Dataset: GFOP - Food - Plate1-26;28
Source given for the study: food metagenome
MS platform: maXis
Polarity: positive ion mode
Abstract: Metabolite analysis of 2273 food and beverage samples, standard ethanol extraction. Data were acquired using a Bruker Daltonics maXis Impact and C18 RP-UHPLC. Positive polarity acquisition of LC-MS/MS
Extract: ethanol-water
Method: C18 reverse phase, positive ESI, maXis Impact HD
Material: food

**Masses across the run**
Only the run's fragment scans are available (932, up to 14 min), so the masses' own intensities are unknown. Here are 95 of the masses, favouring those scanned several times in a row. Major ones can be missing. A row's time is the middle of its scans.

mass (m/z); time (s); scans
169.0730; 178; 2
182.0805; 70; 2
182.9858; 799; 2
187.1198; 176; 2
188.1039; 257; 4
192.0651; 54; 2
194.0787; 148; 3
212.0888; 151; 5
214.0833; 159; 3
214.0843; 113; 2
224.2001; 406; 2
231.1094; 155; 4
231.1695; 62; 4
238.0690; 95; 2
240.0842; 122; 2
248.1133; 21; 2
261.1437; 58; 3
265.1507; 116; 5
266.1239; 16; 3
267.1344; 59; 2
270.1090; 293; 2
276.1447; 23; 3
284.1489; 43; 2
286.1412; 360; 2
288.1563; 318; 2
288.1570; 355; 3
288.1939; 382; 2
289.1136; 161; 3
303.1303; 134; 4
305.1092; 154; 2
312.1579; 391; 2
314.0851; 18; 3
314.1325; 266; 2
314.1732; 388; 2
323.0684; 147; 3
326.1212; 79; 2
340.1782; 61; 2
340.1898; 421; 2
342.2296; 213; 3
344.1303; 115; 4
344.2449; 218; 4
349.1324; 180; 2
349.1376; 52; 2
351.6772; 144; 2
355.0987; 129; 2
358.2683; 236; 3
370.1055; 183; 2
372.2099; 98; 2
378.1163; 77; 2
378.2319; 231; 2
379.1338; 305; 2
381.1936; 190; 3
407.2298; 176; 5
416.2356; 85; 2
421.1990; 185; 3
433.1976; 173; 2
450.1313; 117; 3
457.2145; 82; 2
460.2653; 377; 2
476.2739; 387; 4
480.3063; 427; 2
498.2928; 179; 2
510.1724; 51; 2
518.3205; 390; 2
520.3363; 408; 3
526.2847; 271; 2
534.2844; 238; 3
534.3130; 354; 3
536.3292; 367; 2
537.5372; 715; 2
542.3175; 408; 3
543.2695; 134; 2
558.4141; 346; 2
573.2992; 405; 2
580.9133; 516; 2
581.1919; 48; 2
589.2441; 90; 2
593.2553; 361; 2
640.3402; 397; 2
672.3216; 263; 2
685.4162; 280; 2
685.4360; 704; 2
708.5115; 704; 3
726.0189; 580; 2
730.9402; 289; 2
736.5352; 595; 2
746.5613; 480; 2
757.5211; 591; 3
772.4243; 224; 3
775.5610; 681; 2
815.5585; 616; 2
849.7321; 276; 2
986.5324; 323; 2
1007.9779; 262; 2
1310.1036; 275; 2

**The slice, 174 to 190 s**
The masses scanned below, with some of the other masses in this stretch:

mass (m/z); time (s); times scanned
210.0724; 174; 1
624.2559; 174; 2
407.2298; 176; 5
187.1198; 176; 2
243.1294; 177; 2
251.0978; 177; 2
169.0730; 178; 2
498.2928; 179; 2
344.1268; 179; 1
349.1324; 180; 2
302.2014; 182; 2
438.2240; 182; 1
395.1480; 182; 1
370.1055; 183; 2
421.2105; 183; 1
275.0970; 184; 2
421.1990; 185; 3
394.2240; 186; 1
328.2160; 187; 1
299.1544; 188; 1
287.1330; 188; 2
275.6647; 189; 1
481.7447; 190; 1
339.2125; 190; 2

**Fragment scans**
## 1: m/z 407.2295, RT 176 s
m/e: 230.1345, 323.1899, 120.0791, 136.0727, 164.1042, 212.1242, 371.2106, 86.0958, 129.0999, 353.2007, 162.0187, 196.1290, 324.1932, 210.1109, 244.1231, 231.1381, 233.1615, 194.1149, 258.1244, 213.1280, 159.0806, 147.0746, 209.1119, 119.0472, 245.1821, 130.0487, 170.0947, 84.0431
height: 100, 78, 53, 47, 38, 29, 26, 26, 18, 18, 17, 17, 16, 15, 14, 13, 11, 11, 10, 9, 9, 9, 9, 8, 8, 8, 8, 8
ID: Precursor loses 2 H2O to 371.2106, 3 H2O to 353.2007. Low-mass fragments fit 147.0746 C5H11N2O3+, 86.0958 C5H12N+. Formula: undetermined. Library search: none.

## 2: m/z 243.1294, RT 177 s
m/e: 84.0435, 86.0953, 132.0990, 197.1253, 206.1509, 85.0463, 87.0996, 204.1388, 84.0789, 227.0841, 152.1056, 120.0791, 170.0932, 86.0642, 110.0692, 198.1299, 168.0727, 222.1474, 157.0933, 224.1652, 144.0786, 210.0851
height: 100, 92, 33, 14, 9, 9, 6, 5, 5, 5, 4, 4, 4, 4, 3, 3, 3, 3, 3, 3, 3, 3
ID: Precursor loses CH2O2 to 197.1253. Low-mass fragments fit 86.0953 C5H12N+. Formula: undetermined. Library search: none.

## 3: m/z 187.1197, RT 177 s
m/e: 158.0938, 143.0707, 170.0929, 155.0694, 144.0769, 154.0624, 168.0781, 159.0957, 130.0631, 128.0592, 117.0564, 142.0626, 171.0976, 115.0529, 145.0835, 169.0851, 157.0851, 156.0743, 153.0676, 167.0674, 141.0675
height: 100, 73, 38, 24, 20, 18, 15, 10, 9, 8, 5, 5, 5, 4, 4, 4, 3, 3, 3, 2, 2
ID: Precursor loses NH3 to 170.0929. Tentative formulas, best first: C10H16N2Na+, score 0.23. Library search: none.

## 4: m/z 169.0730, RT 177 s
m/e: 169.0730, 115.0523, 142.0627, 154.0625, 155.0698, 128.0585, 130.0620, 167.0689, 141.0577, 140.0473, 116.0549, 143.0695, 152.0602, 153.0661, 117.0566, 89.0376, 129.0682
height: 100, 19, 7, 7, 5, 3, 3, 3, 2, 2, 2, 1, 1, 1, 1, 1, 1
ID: Precursor loses HCN to 142.0627. Tentative formulas, best first: C9H10N2Na+, score 0.08. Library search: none.

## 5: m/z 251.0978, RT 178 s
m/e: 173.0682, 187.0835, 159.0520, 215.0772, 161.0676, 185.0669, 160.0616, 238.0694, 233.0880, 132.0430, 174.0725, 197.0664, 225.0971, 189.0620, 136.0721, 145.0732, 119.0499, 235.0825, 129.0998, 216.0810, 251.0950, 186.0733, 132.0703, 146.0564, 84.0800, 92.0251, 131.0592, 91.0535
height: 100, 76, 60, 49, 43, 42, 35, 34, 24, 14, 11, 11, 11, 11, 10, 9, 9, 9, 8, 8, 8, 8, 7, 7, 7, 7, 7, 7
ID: C12H15N2O4+; most likely C12H14N2O4 as [M+H]+. No structure assigned.
Annotated peaks:
- 84.0800 = C5H10N+
- 91.0535 = C7H7+
- 119.0499 = C8H7O+
- 131.0592 = C8H7N2+
- 132.0430 = C8H6NO+
- 160.0616 = C6H10NO4+ (loss of C6H5N)
Possible structures for C12H14N2O4 [M+H]+ (probability):
- 2-(furan-2-yl)-5-(2S,3S,4-trihydroxybutyl)pyrazine, OCC(O)C(O)Cc1cnc(-c2ccco2)cn1, p=18%
- 2-(furan-2-yl)-6-(2S,3S,4-trihydroxybutyl)pyrazine, OCC(O)C(O)Cc1cncc(-c2ccco2)n1, p=12%
- OCC(O)C(O)C(O)c1cnc2ccccc2n1, p=5%
- other, p=65%

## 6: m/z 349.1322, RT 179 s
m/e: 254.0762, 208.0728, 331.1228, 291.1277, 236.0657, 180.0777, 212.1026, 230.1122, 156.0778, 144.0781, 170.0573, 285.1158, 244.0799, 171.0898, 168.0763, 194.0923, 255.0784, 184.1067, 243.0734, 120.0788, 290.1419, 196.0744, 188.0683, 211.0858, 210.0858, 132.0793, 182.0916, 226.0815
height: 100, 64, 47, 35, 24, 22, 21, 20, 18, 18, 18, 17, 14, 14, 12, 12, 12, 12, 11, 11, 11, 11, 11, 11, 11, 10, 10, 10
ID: Precursor loses H2O to 331.1228, CH2O2 + H2O to 285.1158. Formula: undetermined. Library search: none.

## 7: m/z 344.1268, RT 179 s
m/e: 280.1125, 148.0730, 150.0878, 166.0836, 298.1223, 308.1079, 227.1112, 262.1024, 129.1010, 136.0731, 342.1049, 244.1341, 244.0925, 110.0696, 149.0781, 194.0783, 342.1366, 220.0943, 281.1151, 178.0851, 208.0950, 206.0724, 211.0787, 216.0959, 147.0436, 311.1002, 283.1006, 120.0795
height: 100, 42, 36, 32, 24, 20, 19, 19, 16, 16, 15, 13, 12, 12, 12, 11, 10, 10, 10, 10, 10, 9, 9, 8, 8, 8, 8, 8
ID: Precursor loses 2 H2O to 308.1079, CH2O2 to 298.1223, CH2O2 + H2O to 280.1125. Tentative formulas, best first: C14H22N3O5S+, score 0.25. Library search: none.

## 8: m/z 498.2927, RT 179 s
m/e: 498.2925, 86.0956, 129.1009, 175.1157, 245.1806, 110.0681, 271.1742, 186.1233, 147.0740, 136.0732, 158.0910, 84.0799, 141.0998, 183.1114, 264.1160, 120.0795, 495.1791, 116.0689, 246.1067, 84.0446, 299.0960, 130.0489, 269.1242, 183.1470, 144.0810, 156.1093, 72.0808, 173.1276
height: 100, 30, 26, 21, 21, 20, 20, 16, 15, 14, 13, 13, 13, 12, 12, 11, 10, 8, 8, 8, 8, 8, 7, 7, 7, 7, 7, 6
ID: Low-mass fragments fit 144.0810 C10H10N+, 116.0689 C5H10NO2+, 86.0956 C5H12N+, 84.0799 C5H10N+, 84.0446 C4H6NO+, 72.0808 C4H10N+. Formula: undetermined. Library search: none.

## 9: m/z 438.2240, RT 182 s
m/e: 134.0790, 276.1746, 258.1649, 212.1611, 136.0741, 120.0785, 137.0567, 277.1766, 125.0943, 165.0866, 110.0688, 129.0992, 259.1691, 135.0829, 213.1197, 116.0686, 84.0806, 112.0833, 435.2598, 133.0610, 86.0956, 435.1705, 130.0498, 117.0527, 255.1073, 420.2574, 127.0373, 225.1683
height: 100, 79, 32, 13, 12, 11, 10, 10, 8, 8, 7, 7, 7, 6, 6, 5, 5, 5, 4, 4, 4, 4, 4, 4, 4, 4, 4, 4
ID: Ion formula probably C19H33N3NaO7+. Another ion of the same compound would help confirm this.
Annotated peaks:
- 84.0806 = C5H10N+
- 86.0956 = C5H12N+
- 110.0688 = C3H9N3Na+
- 112.0833 = C3H11N3Na+
- 120.0785 = C6H11NNa+
- 130.0498 = C5H8NO3+
- 212.1611 = C10H23NNaO2+
- 213.1197 = C8H18N2NaO3+
- 258.1649 = C11H25NNaO4+

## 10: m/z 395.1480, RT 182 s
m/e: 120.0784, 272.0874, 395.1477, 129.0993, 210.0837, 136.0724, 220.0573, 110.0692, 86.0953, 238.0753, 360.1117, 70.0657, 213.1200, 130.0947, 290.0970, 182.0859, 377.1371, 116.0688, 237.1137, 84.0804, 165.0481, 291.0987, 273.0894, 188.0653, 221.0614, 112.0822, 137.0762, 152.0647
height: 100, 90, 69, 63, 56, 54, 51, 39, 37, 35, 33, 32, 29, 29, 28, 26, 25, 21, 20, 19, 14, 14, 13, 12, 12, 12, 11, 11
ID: Precursor loses H2O to 377.1371, H2O + NH3 to 360.1117. Low-mass fragments fit 116.0688 C5H10NO2+, 86.0953 C5H12N+, 84.0804 C5H10N+, 70.0657 C4H8N+. Formula: undetermined. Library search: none.

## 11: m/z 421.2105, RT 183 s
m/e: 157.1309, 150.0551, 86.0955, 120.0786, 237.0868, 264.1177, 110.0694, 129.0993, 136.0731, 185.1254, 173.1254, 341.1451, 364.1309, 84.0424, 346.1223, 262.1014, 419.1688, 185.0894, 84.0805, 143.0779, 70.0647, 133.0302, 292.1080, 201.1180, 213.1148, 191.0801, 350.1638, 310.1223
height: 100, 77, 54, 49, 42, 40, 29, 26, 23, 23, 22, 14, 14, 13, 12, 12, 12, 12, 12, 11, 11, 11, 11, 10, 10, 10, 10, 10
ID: Low-mass fragments fit 86.0955 C5H12N+, 84.0805 C5H10N+, 70.0647 C4H8N+. Formula: undetermined. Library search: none.

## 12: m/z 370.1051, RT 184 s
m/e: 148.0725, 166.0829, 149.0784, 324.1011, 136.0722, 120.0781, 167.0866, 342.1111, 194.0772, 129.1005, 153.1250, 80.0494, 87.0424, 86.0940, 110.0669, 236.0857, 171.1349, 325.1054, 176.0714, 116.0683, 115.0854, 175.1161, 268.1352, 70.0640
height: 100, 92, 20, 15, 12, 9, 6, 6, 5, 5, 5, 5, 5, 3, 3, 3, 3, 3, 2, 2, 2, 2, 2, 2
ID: Precursor loses CH2O2 to 324.1011. Tentative formulas, best first: C15H20N3O6S+, score 0.64. If right, neutral C15H19N3O6S, [M+H]+. Under C15H20N3O6S+: assigned ions: 342.1111 C14H20N3O5S+, 324.1011 C14H18N3O4S+, 194.0772 C5H12N3O5+, 166.0829 C4H12N3O4+, 148.0725 C4H10N3O3+, 136.0722 C3H10N3O3+, 129.1005 C6H13N2O+, 80.0494 C5H6N+. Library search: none.

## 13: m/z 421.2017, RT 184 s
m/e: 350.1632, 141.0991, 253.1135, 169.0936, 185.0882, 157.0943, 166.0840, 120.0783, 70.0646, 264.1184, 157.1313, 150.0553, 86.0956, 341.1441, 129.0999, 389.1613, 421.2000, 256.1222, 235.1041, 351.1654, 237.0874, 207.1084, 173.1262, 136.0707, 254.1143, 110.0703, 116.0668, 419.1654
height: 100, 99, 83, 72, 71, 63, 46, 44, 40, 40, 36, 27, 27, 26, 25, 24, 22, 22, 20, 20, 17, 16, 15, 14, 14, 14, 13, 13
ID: Low-mass fragments fit 86.0956 C5H12N+, 70.0646 C4H8N+. Formula: undetermined. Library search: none.

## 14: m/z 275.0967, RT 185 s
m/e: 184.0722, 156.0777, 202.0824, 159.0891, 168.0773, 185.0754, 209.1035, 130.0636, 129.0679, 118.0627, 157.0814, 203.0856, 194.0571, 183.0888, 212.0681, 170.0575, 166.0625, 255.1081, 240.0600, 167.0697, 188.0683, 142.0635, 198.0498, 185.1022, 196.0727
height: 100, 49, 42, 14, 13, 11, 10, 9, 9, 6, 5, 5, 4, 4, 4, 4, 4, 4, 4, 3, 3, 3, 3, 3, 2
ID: Tentative formulas, best first: C9H15N4O6+, score 0.56. If right, neutral C9H14N4O6, [M+H]+. Under C9H15N4O6+: fragments: 212.0681 C8H10N3O4+, 202.0824 C7H12N3O4+, 194.0571 C8H8N3O3+, 183.0888 C7H11N4O2+, 168.0773 C7H10N3O2+. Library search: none.

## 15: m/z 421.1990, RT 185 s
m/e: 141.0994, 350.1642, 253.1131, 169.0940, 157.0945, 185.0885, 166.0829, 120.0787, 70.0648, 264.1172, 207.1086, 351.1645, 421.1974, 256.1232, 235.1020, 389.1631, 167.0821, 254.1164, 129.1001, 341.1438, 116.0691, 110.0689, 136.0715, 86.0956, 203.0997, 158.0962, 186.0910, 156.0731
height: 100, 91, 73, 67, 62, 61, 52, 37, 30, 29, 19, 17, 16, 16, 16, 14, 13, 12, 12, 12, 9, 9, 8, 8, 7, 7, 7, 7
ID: Low-mass fragments fit 116.0691 C5H10NO2+, 86.0956 C5H12N+, 70.0648 C4H8N+. Formula: undetermined. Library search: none.

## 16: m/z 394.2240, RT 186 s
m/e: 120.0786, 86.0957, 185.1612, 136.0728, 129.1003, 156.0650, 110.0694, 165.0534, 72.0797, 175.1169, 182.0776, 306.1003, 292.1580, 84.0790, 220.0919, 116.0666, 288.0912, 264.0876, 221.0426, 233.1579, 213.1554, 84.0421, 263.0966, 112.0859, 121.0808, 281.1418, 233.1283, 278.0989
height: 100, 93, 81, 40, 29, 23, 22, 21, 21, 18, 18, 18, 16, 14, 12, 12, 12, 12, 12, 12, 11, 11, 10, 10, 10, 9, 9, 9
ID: Low-mass fragments fit 86.0957 C5H12N+, 84.0790 C5H10N+, 72.0797 C4H10N+. Formula: undetermined. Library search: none.

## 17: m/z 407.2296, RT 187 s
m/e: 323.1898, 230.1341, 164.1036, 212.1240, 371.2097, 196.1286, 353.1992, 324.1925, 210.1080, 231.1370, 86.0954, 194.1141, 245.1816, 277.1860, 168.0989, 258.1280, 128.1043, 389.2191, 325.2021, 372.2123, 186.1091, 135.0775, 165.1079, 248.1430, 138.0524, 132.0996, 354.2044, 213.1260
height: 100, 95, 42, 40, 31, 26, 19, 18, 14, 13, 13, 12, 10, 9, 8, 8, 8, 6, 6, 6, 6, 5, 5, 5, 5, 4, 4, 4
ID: Precursor loses 2 H2O to 371.2097, 3 H2O to 353.1992, C6H10O5 to 245.1816. Low-mass fragments fit 86.0954 C5H12N+. Tentative formulas, best first: C17H35N4O5S+, score 0.18. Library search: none.

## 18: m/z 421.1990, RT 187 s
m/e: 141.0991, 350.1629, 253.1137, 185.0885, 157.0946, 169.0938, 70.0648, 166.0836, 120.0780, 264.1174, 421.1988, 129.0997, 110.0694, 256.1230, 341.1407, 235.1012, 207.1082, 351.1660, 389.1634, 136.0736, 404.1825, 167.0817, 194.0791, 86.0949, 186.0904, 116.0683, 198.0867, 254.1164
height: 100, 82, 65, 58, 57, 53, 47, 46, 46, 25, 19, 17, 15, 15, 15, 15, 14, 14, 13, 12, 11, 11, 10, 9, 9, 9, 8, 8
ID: Low-mass fragments fit 86.0949 C5H12N+, 70.0648 C4H8N+. Formula: undetermined. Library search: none.

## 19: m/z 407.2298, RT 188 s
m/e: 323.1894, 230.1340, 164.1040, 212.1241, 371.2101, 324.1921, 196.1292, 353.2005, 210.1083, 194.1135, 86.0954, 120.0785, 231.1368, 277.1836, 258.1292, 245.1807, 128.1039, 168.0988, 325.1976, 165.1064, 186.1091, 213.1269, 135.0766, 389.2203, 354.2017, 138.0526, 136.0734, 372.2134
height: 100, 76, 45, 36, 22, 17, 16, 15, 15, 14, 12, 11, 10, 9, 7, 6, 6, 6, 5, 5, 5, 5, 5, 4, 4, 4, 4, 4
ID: Precursor loses 2 H2O to 371.2101, 3 H2O to 353.2005. Low-mass fragments fit 86.0954 C5H12N+. Tentative formulas, best first: C17H35N4O5S+, score 0.18. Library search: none.

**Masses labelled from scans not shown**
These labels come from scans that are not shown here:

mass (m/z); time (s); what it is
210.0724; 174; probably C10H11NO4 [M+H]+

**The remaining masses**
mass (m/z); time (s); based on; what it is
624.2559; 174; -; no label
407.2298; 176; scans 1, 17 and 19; no label
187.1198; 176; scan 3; no label
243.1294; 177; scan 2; no label
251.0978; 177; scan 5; probably C12H14N2O4 [M+H]+
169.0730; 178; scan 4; no label
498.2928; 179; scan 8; no label
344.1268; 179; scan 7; no label
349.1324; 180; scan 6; no label
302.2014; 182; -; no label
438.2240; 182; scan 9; tentatively C19H33N3NaO7+
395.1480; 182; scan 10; no label
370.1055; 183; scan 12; no label
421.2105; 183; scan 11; no label
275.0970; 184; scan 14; no label
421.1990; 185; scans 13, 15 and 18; no label
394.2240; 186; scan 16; no label
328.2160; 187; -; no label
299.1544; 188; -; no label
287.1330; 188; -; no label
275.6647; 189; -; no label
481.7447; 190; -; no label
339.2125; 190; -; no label